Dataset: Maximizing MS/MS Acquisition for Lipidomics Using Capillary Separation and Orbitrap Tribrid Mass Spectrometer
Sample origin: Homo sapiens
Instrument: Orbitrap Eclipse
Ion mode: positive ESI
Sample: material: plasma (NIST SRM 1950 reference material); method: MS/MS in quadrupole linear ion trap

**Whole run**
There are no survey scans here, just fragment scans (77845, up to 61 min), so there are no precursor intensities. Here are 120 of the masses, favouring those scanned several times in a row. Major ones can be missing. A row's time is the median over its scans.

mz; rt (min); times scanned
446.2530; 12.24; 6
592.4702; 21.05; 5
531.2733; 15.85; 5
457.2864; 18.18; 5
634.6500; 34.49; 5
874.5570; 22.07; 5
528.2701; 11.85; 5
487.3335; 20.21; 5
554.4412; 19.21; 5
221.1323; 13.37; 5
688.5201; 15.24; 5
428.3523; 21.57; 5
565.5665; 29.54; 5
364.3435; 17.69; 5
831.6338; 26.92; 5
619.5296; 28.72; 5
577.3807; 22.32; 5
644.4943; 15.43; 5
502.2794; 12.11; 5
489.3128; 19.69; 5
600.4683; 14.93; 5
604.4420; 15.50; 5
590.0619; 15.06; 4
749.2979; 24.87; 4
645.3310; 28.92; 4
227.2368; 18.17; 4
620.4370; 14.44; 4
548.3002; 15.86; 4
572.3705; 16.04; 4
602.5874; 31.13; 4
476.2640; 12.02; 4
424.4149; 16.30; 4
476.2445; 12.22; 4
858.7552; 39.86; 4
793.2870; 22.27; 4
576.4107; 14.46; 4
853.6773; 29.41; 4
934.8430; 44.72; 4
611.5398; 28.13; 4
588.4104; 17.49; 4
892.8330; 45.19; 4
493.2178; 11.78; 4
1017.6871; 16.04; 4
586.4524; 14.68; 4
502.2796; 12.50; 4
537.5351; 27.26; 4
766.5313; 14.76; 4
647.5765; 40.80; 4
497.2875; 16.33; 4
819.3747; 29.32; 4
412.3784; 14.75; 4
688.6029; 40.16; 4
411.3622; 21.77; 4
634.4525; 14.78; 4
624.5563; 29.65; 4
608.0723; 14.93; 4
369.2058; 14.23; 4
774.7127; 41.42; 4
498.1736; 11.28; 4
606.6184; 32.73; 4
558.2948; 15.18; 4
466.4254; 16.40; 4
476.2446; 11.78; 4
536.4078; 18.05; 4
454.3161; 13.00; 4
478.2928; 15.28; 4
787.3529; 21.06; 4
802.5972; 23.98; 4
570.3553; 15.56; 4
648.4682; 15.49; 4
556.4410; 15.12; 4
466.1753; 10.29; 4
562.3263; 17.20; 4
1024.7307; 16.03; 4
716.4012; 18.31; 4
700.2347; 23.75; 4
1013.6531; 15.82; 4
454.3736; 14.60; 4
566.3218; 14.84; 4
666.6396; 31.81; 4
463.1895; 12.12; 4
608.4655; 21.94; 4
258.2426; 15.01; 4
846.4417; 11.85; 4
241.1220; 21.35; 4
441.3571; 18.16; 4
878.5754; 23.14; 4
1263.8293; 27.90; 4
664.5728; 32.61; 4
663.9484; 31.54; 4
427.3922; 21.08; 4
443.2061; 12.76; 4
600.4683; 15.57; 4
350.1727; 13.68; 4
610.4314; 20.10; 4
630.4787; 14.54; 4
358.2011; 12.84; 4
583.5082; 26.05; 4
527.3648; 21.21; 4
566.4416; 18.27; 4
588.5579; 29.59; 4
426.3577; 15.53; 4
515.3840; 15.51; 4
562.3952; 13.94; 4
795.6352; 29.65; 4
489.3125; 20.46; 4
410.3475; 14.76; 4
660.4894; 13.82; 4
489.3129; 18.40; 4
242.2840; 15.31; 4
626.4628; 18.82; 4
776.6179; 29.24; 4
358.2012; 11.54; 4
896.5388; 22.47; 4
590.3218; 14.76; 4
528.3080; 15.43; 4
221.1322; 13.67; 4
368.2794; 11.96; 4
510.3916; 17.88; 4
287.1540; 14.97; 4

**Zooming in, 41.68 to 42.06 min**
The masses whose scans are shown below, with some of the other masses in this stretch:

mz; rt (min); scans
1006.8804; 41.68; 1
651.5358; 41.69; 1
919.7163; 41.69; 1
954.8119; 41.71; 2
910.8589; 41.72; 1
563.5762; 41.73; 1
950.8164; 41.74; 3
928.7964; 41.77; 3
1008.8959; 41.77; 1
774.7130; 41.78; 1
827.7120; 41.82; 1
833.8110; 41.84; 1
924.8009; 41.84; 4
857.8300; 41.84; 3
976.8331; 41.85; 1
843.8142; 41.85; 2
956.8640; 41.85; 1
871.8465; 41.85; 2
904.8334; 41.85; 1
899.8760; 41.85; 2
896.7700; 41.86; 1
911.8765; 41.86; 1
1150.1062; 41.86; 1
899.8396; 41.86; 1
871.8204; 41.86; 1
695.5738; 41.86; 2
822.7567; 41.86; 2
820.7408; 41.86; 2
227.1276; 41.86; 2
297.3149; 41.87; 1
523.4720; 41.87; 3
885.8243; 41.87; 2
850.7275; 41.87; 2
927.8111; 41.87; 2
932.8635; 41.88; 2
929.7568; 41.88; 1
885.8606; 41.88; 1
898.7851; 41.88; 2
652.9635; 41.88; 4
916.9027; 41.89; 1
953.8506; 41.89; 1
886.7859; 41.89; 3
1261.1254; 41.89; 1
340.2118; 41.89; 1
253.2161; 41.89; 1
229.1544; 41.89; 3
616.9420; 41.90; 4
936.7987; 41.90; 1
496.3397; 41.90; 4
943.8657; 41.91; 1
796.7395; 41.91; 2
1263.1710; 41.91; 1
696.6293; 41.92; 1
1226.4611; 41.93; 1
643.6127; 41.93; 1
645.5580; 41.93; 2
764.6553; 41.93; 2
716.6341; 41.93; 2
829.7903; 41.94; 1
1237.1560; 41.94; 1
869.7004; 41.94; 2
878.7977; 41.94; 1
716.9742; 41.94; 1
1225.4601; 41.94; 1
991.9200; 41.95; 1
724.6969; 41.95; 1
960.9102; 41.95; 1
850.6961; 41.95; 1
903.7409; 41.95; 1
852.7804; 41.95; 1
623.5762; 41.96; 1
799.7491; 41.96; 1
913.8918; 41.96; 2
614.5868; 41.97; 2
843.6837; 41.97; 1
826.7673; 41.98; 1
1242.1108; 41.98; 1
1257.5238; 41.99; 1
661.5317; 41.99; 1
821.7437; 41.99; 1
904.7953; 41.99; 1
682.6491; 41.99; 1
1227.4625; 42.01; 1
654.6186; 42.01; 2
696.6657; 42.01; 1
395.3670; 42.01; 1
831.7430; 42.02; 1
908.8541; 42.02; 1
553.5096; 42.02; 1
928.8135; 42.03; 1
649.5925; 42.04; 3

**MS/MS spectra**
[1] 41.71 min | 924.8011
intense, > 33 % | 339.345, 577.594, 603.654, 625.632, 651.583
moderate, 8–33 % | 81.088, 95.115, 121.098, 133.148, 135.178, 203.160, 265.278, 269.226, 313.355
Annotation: Best ion formula, uncertain: C59H106NO6+.

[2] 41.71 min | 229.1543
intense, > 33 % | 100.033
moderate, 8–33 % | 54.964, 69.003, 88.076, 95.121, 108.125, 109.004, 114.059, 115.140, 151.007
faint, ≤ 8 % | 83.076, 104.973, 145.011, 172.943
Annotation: Best ion formula, uncertain: C11H21N2O3+. A better scan would help confirm this. Much of the strong signal is not assigned to this ion.

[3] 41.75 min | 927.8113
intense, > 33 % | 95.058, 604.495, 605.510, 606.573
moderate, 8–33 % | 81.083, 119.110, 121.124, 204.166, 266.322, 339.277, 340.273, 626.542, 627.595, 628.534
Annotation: Best ion formula, uncertain: C58H107N2O6+. This ion alone may not settle the call.

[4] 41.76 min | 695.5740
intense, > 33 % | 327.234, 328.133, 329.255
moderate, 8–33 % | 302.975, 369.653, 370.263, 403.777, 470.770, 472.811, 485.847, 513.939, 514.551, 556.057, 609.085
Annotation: Best ion formula, uncertain: C47H76NaO2+. This ion alone may not settle the call. Much of the strong signal is not assigned to this ion.

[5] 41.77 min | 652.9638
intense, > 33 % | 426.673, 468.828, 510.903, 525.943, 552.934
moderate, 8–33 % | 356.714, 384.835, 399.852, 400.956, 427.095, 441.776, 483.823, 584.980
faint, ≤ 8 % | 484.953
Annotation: Reads as inorganic or metal-containing ion.

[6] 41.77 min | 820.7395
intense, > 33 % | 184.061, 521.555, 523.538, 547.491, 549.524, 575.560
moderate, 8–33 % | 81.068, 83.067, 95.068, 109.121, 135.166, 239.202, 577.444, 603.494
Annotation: Best ion formula, uncertain: C51H98NO6+.

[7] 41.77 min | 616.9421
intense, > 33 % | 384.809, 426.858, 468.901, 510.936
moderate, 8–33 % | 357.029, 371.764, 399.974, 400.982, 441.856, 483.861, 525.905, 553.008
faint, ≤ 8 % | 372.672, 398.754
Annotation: Reads as inorganic or metal-containing ion.

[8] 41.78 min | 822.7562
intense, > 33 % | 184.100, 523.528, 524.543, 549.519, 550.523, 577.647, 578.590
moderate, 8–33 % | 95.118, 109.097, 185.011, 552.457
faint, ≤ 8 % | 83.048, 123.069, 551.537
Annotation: Best ion formula, uncertain: C51H100NO6+. A better scan would help confirm this.

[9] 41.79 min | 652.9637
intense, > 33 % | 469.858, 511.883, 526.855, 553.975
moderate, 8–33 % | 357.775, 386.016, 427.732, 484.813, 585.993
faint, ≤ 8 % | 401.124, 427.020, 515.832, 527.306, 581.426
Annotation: Reads as inorganic or metal-containing ion.

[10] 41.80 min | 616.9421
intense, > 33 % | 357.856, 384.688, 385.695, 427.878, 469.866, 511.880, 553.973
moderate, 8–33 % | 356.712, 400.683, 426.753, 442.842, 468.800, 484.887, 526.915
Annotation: Reads as inorganic or metal-containing ion.

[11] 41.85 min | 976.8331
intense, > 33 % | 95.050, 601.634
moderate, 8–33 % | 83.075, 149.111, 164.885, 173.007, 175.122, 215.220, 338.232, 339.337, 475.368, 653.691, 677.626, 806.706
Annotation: Ion formula C63H110NO6+; adduct and structure open.

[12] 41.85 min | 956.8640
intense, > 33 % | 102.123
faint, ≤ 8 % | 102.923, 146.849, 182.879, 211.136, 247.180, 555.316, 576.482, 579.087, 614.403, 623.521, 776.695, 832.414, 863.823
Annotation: Best ion formula, uncertain: C61H114NO6+. Much of the strong signal is not assigned to this ion.

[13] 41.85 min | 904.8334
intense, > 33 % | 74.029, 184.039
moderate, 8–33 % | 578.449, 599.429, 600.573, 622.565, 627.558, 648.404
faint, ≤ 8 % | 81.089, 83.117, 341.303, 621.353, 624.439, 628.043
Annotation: Best ion formula, uncertain: C57H110NO6+.

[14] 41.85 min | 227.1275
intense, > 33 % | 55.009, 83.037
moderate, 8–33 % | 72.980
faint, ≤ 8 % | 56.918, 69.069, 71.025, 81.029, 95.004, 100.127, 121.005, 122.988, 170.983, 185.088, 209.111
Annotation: Ion formula C12H19O4+; adduct and structure open. A better scan would help confirm this. Much of the strong signal is not assigned to this ion.

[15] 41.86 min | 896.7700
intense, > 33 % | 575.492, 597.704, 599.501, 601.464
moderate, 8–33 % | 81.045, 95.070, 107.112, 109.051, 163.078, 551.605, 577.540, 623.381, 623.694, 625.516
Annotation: Lipid: TG 54:6 (C57H98O6, [M+NH4]+). Only the total of carbons and double bonds is known.
Annotated peaks:
- 109.051 = C6H7NO+•
- 599.501 = C39H67O4+
- 625.516 = C41H69O4+

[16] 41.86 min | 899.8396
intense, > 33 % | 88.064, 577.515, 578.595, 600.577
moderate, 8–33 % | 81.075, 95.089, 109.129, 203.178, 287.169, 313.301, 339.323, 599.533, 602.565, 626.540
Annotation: Unknown.

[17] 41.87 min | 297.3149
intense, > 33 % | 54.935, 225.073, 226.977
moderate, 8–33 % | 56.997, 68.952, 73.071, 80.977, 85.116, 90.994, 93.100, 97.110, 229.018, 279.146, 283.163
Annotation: Not annotated.

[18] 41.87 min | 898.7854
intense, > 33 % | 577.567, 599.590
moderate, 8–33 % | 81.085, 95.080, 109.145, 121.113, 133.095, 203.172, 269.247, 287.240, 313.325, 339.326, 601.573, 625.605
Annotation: Best ion formula, uncertain: C57H104NO6+.
Annotated peaks:
- 269.247 = C17H33O2+
- 339.326 = C22H43O2+
- 577.567 = C42H73+
- 601.573 = C37H77O5+

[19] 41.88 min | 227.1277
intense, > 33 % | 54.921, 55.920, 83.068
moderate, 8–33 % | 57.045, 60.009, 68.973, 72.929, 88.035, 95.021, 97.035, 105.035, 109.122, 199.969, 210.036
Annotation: Ion formula C12H19O4+; adduct and structure open. A better scan would help confirm this. Much of the strong signal is not assigned to this ion.

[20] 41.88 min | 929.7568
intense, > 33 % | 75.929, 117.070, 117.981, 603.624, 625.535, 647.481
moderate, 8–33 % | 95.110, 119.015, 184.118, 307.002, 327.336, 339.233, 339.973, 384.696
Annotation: Best ion formula, uncertain: C59H102NaO6+. A better scan would help confirm this.

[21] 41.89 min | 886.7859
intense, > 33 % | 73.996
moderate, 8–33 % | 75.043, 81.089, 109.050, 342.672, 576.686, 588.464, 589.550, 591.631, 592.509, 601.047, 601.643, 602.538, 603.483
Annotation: Best ion formula, uncertain: C56H104NO6+. Much of the strong signal is not assigned to this ion.

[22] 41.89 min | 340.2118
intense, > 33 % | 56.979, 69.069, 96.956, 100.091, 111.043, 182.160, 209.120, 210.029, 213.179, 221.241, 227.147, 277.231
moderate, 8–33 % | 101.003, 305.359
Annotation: Best ion formula, uncertain: C18H30NO5+. Much of the strong signal is not assigned to this ion.

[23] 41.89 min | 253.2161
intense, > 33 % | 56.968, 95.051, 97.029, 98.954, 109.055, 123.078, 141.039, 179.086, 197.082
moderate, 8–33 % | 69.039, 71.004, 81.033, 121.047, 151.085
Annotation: Best ion formula, uncertain: C16H29O2+. Much of the strong signal is not assigned to this ion.

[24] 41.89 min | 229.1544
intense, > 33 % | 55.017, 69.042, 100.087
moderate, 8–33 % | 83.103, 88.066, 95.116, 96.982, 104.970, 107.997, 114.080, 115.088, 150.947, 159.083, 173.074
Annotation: Best ion formula, uncertain: C11H21N2O3+. A better scan would help confirm this.

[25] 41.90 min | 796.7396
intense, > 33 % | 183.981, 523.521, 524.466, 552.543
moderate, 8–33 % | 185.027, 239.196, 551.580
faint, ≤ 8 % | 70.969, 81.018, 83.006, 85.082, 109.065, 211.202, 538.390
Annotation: Best ion formula, uncertain: C49H98NO6+.

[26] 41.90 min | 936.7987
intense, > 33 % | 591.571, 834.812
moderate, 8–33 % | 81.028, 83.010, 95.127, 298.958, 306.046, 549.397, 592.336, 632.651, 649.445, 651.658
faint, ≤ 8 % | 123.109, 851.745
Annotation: Best ion formula, uncertain: C60H106NO6+.
Annotated peaks:
- 591.571 = C39H75O3+
- 851.745 = C56H99O5+ loss of C4H7NO

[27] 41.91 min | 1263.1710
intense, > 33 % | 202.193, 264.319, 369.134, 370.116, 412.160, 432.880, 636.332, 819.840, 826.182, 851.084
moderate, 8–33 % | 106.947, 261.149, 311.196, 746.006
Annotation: Best ion formula, uncertain: C86H152NO4+. This ion alone may not settle the call. Much of the strong signal is not assigned to this ion.

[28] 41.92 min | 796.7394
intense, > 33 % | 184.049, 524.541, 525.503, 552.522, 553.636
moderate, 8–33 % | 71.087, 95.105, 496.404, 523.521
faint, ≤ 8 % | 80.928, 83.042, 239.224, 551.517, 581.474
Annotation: Best ion formula, uncertain: C49H98NO6+.

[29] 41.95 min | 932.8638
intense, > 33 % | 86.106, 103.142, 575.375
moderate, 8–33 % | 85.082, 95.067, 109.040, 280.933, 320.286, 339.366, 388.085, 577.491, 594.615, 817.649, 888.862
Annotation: Best ion formula, uncertain: C59H114NO6+. Much of the strong signal is not assigned to this ion.

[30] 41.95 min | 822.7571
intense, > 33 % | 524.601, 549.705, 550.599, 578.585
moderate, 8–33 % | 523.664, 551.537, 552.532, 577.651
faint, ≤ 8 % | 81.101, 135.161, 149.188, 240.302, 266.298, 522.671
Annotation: Best ion formula, uncertain: C51H100NO6+. A better scan would help confirm this.

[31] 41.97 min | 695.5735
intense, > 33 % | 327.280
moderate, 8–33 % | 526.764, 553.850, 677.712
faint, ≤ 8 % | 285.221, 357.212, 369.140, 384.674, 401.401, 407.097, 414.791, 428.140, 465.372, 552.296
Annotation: Ion formula C47H76NaO2+; adduct and structure open. This ion alone may not settle the call.

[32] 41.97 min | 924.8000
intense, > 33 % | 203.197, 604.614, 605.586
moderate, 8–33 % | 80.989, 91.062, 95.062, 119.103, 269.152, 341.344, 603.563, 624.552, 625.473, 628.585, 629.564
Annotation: Ion formula C59H106NO6+; adduct and structure open.

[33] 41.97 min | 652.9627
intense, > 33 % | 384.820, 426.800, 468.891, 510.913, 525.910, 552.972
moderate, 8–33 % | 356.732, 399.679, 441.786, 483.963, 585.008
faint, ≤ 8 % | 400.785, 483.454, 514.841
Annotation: Reads as inorganic or metal-containing ion.

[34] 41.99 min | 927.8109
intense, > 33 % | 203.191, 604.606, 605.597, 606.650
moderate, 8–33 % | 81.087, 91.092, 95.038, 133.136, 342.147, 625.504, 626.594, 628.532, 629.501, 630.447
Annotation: Best ion formula, uncertain: C58H107N2O6+. This ion alone may not settle the call.

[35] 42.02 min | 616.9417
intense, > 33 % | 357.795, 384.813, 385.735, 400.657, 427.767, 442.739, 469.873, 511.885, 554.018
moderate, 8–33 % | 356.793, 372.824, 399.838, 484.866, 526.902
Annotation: Reads as inorganic or metal-containing ion.

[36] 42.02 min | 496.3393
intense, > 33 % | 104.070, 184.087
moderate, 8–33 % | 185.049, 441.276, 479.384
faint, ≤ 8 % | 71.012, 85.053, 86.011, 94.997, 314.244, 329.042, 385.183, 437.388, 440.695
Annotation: Best ion formula, uncertain: C24H51NO7P+.
Annotated peaks:
- 71.012 = C3H3O2+
- 104.070 = C4H10NO2+
- 184.087 = C13H12O+•

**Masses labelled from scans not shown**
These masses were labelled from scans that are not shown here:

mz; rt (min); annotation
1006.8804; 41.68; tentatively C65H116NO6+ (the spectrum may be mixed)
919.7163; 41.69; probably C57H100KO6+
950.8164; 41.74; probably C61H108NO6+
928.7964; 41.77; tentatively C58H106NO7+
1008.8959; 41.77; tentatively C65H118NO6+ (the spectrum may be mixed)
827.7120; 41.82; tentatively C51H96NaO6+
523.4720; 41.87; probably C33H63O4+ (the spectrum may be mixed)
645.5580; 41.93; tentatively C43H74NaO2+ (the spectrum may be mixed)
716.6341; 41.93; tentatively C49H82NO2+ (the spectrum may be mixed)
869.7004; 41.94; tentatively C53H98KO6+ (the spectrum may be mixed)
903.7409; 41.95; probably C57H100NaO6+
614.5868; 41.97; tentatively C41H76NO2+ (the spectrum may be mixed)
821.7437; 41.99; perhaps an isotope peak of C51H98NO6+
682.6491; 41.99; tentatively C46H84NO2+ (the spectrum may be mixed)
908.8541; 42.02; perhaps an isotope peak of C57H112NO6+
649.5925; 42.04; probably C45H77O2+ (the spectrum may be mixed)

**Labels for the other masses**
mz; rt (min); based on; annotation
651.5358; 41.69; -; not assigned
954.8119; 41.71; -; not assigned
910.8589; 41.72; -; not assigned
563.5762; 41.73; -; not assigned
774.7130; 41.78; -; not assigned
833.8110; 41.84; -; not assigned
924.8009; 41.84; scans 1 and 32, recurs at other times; tentatively C59H106NO6+ (perhaps background, or a peak's tail)
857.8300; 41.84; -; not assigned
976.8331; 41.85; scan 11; probably C63H110NO6+
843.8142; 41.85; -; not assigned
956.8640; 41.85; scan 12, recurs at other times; tentatively C61H114NO6+ (the spectrum may be mixed) (perhaps background, or a peak's tail)
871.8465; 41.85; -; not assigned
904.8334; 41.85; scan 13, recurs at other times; tentatively C57H110NO6+ (perhaps background, or a peak's tail)
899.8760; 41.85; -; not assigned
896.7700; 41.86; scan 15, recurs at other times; TG 54:6, C57H98O6 [M+NH4]+ (perhaps background, or a peak's tail)
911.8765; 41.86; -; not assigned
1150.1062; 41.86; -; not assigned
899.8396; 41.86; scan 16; not assigned
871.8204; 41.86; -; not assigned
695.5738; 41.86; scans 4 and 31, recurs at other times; tentatively C47H76NaO2+ (the spectrum may be mixed) (perhaps background, or a peak's tail)
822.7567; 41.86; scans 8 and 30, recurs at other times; tentatively C51H100NO6+ (perhaps background, or a peak's tail)
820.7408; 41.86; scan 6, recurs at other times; tentatively C51H98NO6+ (perhaps background, or a peak's tail)
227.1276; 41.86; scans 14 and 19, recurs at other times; probably C12H19O4+ (the spectrum may be mixed) (perhaps background, or a peak's tail)
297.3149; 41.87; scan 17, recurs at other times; not assigned (perhaps background, or a peak's tail)
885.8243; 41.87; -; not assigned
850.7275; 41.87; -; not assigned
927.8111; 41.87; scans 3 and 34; tentatively C58H107N2O6+
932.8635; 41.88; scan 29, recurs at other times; tentatively C59H114NO6+ (the spectrum may be mixed) (perhaps background, or a peak's tail)
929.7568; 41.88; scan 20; tentatively C59H102NaO6+
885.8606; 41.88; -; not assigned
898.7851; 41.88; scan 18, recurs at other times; tentatively C57H104NO6+ (perhaps background, or a peak's tail)
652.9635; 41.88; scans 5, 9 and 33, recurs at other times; probably an inorganic or metal-containing ion (perhaps background, or a peak's tail)
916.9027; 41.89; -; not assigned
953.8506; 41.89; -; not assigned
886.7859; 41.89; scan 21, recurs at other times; tentatively C56H104NO6+ (the spectrum may be mixed) (perhaps background, or a peak's tail)
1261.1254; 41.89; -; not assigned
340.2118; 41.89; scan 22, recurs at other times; tentatively C18H30NO5+ (the spectrum may be mixed) (perhaps background, or a peak's tail)
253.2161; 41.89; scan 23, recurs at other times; tentatively C16H29O2+ (the spectrum may be mixed) (perhaps background, or a peak's tail)
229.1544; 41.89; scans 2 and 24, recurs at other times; tentatively C11H21N2O3+ (the spectrum may be mixed) (perhaps background, or a peak's tail)
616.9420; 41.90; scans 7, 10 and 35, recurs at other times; probably an inorganic or metal-containing ion (perhaps background, or a peak's tail)
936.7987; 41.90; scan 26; tentatively C60H106NO6+
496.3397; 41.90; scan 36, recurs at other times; tentatively C24H51NO7P+ (perhaps background, or a peak's tail)
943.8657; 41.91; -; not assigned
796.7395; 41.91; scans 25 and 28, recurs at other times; tentatively C49H98NO6+ (perhaps background, or a peak's tail)
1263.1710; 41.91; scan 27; tentatively C86H152NO4+ (the spectrum may be mixed)
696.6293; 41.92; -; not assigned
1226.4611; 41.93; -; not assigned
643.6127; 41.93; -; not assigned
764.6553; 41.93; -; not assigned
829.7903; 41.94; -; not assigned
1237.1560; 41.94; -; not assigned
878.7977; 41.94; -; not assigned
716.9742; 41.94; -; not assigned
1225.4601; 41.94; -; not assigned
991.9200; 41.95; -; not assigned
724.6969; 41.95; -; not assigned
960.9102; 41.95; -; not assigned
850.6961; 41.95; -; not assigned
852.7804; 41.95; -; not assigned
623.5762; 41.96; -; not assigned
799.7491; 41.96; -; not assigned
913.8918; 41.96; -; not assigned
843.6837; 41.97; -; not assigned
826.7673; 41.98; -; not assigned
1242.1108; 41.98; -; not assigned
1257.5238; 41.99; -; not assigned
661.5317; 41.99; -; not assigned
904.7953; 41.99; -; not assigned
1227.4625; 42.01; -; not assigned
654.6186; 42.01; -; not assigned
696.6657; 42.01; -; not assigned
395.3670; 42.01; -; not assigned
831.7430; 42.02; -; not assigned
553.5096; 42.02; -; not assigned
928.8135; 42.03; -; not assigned